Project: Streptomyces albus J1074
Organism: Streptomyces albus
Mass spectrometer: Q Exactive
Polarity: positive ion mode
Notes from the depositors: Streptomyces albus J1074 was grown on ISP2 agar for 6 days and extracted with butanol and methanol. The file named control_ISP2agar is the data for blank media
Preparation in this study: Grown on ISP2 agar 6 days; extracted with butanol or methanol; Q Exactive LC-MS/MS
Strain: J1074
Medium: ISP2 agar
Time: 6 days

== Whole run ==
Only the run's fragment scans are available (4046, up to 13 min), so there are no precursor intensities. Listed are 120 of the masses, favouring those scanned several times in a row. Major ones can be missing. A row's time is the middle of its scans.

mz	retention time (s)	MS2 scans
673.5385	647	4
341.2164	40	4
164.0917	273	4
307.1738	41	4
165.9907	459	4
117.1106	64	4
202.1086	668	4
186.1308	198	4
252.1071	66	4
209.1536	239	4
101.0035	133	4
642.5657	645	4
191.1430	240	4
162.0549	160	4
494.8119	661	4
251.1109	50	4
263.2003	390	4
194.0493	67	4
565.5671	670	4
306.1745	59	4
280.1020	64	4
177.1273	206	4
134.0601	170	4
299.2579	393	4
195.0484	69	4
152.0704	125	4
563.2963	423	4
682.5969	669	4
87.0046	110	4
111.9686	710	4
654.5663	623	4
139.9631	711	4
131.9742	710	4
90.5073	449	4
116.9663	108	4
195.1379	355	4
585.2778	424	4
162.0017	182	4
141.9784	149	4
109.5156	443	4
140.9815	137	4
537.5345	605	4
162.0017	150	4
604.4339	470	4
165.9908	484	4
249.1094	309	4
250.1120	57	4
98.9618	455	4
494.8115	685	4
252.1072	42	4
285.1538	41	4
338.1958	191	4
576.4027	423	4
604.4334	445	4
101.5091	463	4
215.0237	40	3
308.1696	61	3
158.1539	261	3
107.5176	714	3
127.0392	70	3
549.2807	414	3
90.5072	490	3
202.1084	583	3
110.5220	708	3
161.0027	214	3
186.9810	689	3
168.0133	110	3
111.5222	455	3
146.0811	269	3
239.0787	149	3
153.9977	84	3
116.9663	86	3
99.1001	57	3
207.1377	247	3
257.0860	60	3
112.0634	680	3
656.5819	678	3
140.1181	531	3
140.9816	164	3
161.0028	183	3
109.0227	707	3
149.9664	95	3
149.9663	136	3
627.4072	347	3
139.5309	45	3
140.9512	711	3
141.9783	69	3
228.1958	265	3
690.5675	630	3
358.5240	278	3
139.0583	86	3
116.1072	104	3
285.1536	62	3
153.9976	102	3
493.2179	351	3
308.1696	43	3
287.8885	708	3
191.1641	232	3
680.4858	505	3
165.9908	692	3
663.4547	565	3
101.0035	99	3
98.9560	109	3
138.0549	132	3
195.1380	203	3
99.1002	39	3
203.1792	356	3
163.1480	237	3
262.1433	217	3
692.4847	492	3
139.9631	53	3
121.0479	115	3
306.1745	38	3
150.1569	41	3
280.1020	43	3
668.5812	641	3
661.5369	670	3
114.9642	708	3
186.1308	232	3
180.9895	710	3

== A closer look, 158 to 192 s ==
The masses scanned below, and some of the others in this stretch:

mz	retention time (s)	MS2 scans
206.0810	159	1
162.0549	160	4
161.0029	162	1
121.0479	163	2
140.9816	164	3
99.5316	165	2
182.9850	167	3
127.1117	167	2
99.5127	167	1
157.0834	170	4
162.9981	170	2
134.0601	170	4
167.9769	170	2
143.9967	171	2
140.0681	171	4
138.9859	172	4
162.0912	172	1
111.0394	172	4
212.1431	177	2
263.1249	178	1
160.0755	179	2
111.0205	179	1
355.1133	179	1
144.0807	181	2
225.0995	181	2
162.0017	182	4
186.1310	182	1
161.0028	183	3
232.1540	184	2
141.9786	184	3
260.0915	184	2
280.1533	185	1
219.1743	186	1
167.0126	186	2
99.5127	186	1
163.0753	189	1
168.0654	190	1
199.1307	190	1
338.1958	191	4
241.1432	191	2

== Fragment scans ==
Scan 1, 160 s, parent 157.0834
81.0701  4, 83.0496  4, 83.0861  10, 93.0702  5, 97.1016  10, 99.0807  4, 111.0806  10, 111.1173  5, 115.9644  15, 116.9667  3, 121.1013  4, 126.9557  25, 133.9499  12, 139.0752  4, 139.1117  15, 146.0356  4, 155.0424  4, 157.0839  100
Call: Low-mass fragments fit 83.0496 C5H7O+. No formula scored well. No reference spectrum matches.

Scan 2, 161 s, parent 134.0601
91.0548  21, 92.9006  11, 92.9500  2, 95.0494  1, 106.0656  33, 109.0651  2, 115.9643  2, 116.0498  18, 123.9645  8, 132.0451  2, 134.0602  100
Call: Composition C8H8NO+; not identified further. Class: Benzene and substituted derivatives.
Peaks: 91.0548 C7H7+ (loss of HNCO) | 106.0656 C7H8N+ (loss of CO) | 116.0498 C8H6N+ (loss of H2O) | 134.0602 C8H8NO+ precursor

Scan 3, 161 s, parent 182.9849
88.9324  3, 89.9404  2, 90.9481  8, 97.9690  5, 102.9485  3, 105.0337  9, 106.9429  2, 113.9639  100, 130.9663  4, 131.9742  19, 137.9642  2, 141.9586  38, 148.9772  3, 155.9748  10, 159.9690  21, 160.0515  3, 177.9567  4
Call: Likely inorganic or metal-containing ion.

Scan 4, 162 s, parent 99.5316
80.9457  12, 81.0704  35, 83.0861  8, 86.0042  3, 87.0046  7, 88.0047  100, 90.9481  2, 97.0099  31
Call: No formula scored well. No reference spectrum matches.

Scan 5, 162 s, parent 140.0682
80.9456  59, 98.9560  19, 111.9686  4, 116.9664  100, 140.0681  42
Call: Likely inorganic or metal-containing ion.

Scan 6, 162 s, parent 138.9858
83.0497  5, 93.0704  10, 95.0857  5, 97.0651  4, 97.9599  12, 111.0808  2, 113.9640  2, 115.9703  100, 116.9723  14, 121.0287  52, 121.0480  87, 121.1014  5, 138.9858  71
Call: No formula scored well. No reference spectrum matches.

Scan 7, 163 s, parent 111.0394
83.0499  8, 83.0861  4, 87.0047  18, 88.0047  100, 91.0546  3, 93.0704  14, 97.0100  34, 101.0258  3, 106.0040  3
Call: No formula scored well. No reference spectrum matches.

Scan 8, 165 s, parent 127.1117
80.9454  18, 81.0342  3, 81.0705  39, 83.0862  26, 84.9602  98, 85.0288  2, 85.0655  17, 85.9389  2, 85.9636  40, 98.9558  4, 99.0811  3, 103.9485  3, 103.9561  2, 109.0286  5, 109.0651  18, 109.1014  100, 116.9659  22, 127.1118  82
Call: Composition C8H15O+; not identified further.

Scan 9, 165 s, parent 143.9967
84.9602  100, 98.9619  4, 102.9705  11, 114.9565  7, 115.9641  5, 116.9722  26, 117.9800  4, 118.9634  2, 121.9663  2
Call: Likely inorganic or metal-containing ion.

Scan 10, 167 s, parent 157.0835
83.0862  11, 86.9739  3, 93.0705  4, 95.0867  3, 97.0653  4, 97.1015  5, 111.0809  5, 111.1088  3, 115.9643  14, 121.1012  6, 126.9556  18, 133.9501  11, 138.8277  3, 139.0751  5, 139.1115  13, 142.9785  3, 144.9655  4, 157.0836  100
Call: No formula scored well. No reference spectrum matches.

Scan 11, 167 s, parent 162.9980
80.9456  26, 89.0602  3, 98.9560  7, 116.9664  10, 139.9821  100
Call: Likely inorganic or metal-containing ion.

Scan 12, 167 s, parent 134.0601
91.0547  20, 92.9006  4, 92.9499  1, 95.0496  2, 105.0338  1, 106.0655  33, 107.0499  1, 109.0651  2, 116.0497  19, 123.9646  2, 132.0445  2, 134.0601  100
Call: Composition C8H8NO+; not identified further.
Structure candidates, most likely first: Isoindolin-1-one, OC1=NCc2ccccc21 as [M+H]+: 0.24 | 2-Oxindole, O=C1Cc2ccccc2N1 as [M+H]+: 0.07 | N-Methylanthranilic Acid, CNc1ccccc1C(=O)O as [M+H-H2O]+: 0.05 | none of these: 0.64
Peaks: 91.0547 C7H7+ (loss of HNCO) | 95.0496 C6H7O+ (loss of C2HN) | 106.0655 C7H8N+ (loss of CO) | 116.0497 C8H6N+ (loss of H2O) | 134.0601 C8H8NO+ precursor

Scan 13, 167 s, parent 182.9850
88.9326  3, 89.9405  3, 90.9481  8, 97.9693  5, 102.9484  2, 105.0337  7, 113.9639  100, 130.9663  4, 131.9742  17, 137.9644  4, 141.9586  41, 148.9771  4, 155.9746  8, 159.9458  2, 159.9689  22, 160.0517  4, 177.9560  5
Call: Likely inorganic or metal-containing ion.

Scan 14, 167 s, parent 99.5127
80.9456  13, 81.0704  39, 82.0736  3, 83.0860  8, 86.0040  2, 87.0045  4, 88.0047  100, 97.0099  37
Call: No formula scored well. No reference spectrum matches.

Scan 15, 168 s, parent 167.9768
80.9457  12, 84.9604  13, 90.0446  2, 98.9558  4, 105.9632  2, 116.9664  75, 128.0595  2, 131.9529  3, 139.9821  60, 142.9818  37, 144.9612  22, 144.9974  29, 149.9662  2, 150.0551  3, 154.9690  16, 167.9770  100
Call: Likely inorganic or metal-containing ion.

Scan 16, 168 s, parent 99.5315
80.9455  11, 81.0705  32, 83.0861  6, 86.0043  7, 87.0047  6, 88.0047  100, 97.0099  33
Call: No formula scored well. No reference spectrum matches.

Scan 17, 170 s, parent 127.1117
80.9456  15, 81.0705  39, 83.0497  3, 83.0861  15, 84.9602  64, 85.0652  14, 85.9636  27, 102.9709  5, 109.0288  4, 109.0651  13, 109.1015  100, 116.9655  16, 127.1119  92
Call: Composition C8H15O+; not identified further. Class: Organooxygen compounds.
Structure candidates for C8H14O [M+H]+, most likely first: sulcatone, CC(=O)CCC=C(C)C: 0.21 | 5-Octen-2-one, CCC=CCCC(C)=O: 0.07 | 5-Octenal, CCC=CCCCC=O: 0.05 | 5-Methyl-5-hepten-2-one, CC=C(C)CCC(C)=O: 0.04 | none of these: 0.63
Peaks: 81.0705 C6H9+ (loss of C2H6O) | 83.0861 C6H11+ (loss of C2H4O) | 85.0652 C5H9O+ (loss of C3H6) | 109.1015 C8H13+ (loss of H2O) | 127.1119 C8H15O+ precursor

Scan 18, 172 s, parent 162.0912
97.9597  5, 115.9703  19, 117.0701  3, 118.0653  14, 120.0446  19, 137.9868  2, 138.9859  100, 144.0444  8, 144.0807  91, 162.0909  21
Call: Tentative composition C10H12NO+. The call may need more than this one scan.
Structure candidates for C10H11NO [M+H]+, most likely first: Indole-3-ethanol, OCCc1c[nH]c2ccccc12: 0.16 | 9,9a-dihydro-8H-cyclohepta[b]pyridin-8-ol, OC1C=CC=C2C=CC=NC2C1: 0.13 | 8-methyl-2-oxido-3,4-dihydroisoquinolin-2-ium, Cc1cccc2c1C=[N+]([O-])CC2: 0.04 | 1-[5-methyl-2-(methylideneamino)phenyl]ethanone, C=Nc1ccc(C)cc1C(C)=O: 0.03 | none of these: 0.64
Peaks: 118.0653 C8H8N+ (loss of C2H4O) | 120.0446 C7H6NO+ (loss of C3H6) | 144.0807 C10H10N+ (loss of H2O) | 162.0909 C10H12NO+ precursor

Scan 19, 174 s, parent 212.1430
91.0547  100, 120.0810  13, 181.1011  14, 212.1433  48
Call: Tentatively dibemethine, CN(Cc1ccccc1)Cc1ccccc1 or a related isomer (C15H17N, [M+H]+).
Structure candidates for C15H17N [M+H]+, most likely first: dibemethine, CN(Cc1ccccc1)Cc1ccccc1: 0.46 | none of these: 0.54
Peaks: 91.0547 C7H7+ | 120.0810 C8H10N+ (loss of C7H8) | 181.1011 C14H13+ (loss of CH5N) | 212.1433 C15H18N+ precursor

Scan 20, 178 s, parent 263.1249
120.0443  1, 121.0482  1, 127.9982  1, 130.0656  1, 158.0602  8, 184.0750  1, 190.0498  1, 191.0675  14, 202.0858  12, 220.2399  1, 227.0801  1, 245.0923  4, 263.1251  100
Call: No formula scored well. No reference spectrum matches.

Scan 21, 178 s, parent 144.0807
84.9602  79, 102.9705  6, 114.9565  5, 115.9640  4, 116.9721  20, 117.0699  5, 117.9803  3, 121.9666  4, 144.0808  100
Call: Tentative composition C10H10N+.

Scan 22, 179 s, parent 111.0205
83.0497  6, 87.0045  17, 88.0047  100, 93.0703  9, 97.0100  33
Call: No formula scored well. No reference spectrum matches.

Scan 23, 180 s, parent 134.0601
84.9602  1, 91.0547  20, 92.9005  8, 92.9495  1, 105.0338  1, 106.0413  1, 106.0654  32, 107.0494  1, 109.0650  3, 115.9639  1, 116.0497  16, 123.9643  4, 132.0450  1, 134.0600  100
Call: Composition C8H8NO+; not identified further. Class: Benzene and substituted derivatives.
Peaks: 91.0547 C7H7+ (loss of HNCO) | 105.0338 C7H5O+ (loss of CH3N) | 106.0654 C7H8N+ (loss of CO) | 116.0497 C8H6N+ (loss of H2O) | 134.0600 C8H8NO+ precursor

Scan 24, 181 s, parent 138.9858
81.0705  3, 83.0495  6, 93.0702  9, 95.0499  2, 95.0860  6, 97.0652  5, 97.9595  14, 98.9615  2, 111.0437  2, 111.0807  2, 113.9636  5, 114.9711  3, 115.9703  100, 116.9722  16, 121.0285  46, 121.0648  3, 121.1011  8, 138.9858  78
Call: No formula scored well. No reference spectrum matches.

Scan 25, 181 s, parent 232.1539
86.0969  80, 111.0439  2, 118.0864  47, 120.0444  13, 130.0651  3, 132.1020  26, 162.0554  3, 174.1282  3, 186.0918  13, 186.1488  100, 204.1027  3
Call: Composition C11H22NO4+; not identified further. Class: Carboxylic acids and derivatives.
Peaks: 86.0969 C5H12N+ | 118.0864 C5H12NO2+ | 120.0444 C7H6NO+ | 132.1020 C6H14NO2+ | 186.1488 C10H20NO2+ (loss of CH2O2)

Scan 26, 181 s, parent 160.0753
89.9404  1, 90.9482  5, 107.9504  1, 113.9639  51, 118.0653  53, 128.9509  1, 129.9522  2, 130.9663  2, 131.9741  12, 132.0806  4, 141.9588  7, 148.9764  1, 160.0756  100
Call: Tentative composition C10H10NO+. The call may need more than this one scan.

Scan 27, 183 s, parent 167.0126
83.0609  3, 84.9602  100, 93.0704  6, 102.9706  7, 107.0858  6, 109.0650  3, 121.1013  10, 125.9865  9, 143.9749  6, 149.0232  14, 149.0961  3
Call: No formula scored well. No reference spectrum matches.

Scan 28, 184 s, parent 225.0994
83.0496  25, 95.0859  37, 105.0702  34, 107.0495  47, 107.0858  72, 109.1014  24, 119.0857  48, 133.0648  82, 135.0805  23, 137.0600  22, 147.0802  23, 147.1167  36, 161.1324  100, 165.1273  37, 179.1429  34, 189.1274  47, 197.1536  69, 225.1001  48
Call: Low-mass fragments fit 135.0805 C9H11O+, 119.0857 C9H11+, 109.1014 C8H13+, 107.0858 C8H11+, 107.0495 C7H7O+, 105.0702 C8H9+, 95.0859 C7H11+, 83.0496 C5H7O+. No formula scored well. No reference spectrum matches.

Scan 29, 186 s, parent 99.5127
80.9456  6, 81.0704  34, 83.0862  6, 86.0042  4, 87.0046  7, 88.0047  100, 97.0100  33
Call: No formula scored well. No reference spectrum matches.

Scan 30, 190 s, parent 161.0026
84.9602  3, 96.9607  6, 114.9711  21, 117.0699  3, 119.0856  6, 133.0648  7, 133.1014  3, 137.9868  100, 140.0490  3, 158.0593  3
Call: Likely inorganic or metal-containing ion.

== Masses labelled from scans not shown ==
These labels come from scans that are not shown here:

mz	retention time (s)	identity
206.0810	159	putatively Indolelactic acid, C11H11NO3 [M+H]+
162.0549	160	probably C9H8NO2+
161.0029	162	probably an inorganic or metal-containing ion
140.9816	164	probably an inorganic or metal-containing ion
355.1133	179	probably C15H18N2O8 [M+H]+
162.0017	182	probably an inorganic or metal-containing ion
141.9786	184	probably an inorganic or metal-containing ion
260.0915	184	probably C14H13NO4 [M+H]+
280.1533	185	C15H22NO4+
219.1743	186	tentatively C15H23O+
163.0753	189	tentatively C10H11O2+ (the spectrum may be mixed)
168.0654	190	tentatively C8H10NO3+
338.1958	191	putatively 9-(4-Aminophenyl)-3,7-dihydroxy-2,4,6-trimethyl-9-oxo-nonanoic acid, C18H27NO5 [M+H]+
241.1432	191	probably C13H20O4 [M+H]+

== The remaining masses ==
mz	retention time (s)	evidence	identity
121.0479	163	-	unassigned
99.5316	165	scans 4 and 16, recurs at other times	unassigned (perhaps background, or a peak's tail)
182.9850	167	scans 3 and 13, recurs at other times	probably an inorganic or metal-containing ion (perhaps background, or a peak's tail)
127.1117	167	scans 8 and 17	probably C8H15O+
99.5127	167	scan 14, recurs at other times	unassigned (perhaps background, or a peak's tail)
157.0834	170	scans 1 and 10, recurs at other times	unassigned (perhaps background, or a peak's tail)
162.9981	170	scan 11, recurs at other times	probably an inorganic or metal-containing ion (perhaps background, or a peak's tail)
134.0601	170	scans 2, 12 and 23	C8H8NO+
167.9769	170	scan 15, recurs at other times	probably an inorganic or metal-containing ion (perhaps background, or a peak's tail)
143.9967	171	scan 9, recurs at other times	probably an inorganic or metal-containing ion (perhaps background, or a peak's tail)
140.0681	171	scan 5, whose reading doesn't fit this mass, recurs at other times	unassigned (perhaps background, or a peak's tail)
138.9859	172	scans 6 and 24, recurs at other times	unassigned (perhaps background, or a peak's tail)
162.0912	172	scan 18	tentatively C10H12NO+
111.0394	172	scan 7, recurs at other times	unassigned (perhaps background, or a peak's tail)
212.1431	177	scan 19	tentatively dibemethine or an isomer, C15H17N [M+H]+
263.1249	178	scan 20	unassigned
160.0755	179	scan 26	tentatively C10H10NO+
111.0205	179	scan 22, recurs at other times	unassigned (perhaps background, or a peak's tail)
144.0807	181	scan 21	tentatively C10H10N+
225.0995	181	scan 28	unassigned
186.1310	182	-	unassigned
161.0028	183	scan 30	probably an inorganic or metal-containing ion
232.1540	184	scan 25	C11H22NO4+
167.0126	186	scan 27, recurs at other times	unassigned (perhaps background, or a peak's tail)
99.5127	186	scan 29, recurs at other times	unassigned (perhaps background, or a peak's tail)
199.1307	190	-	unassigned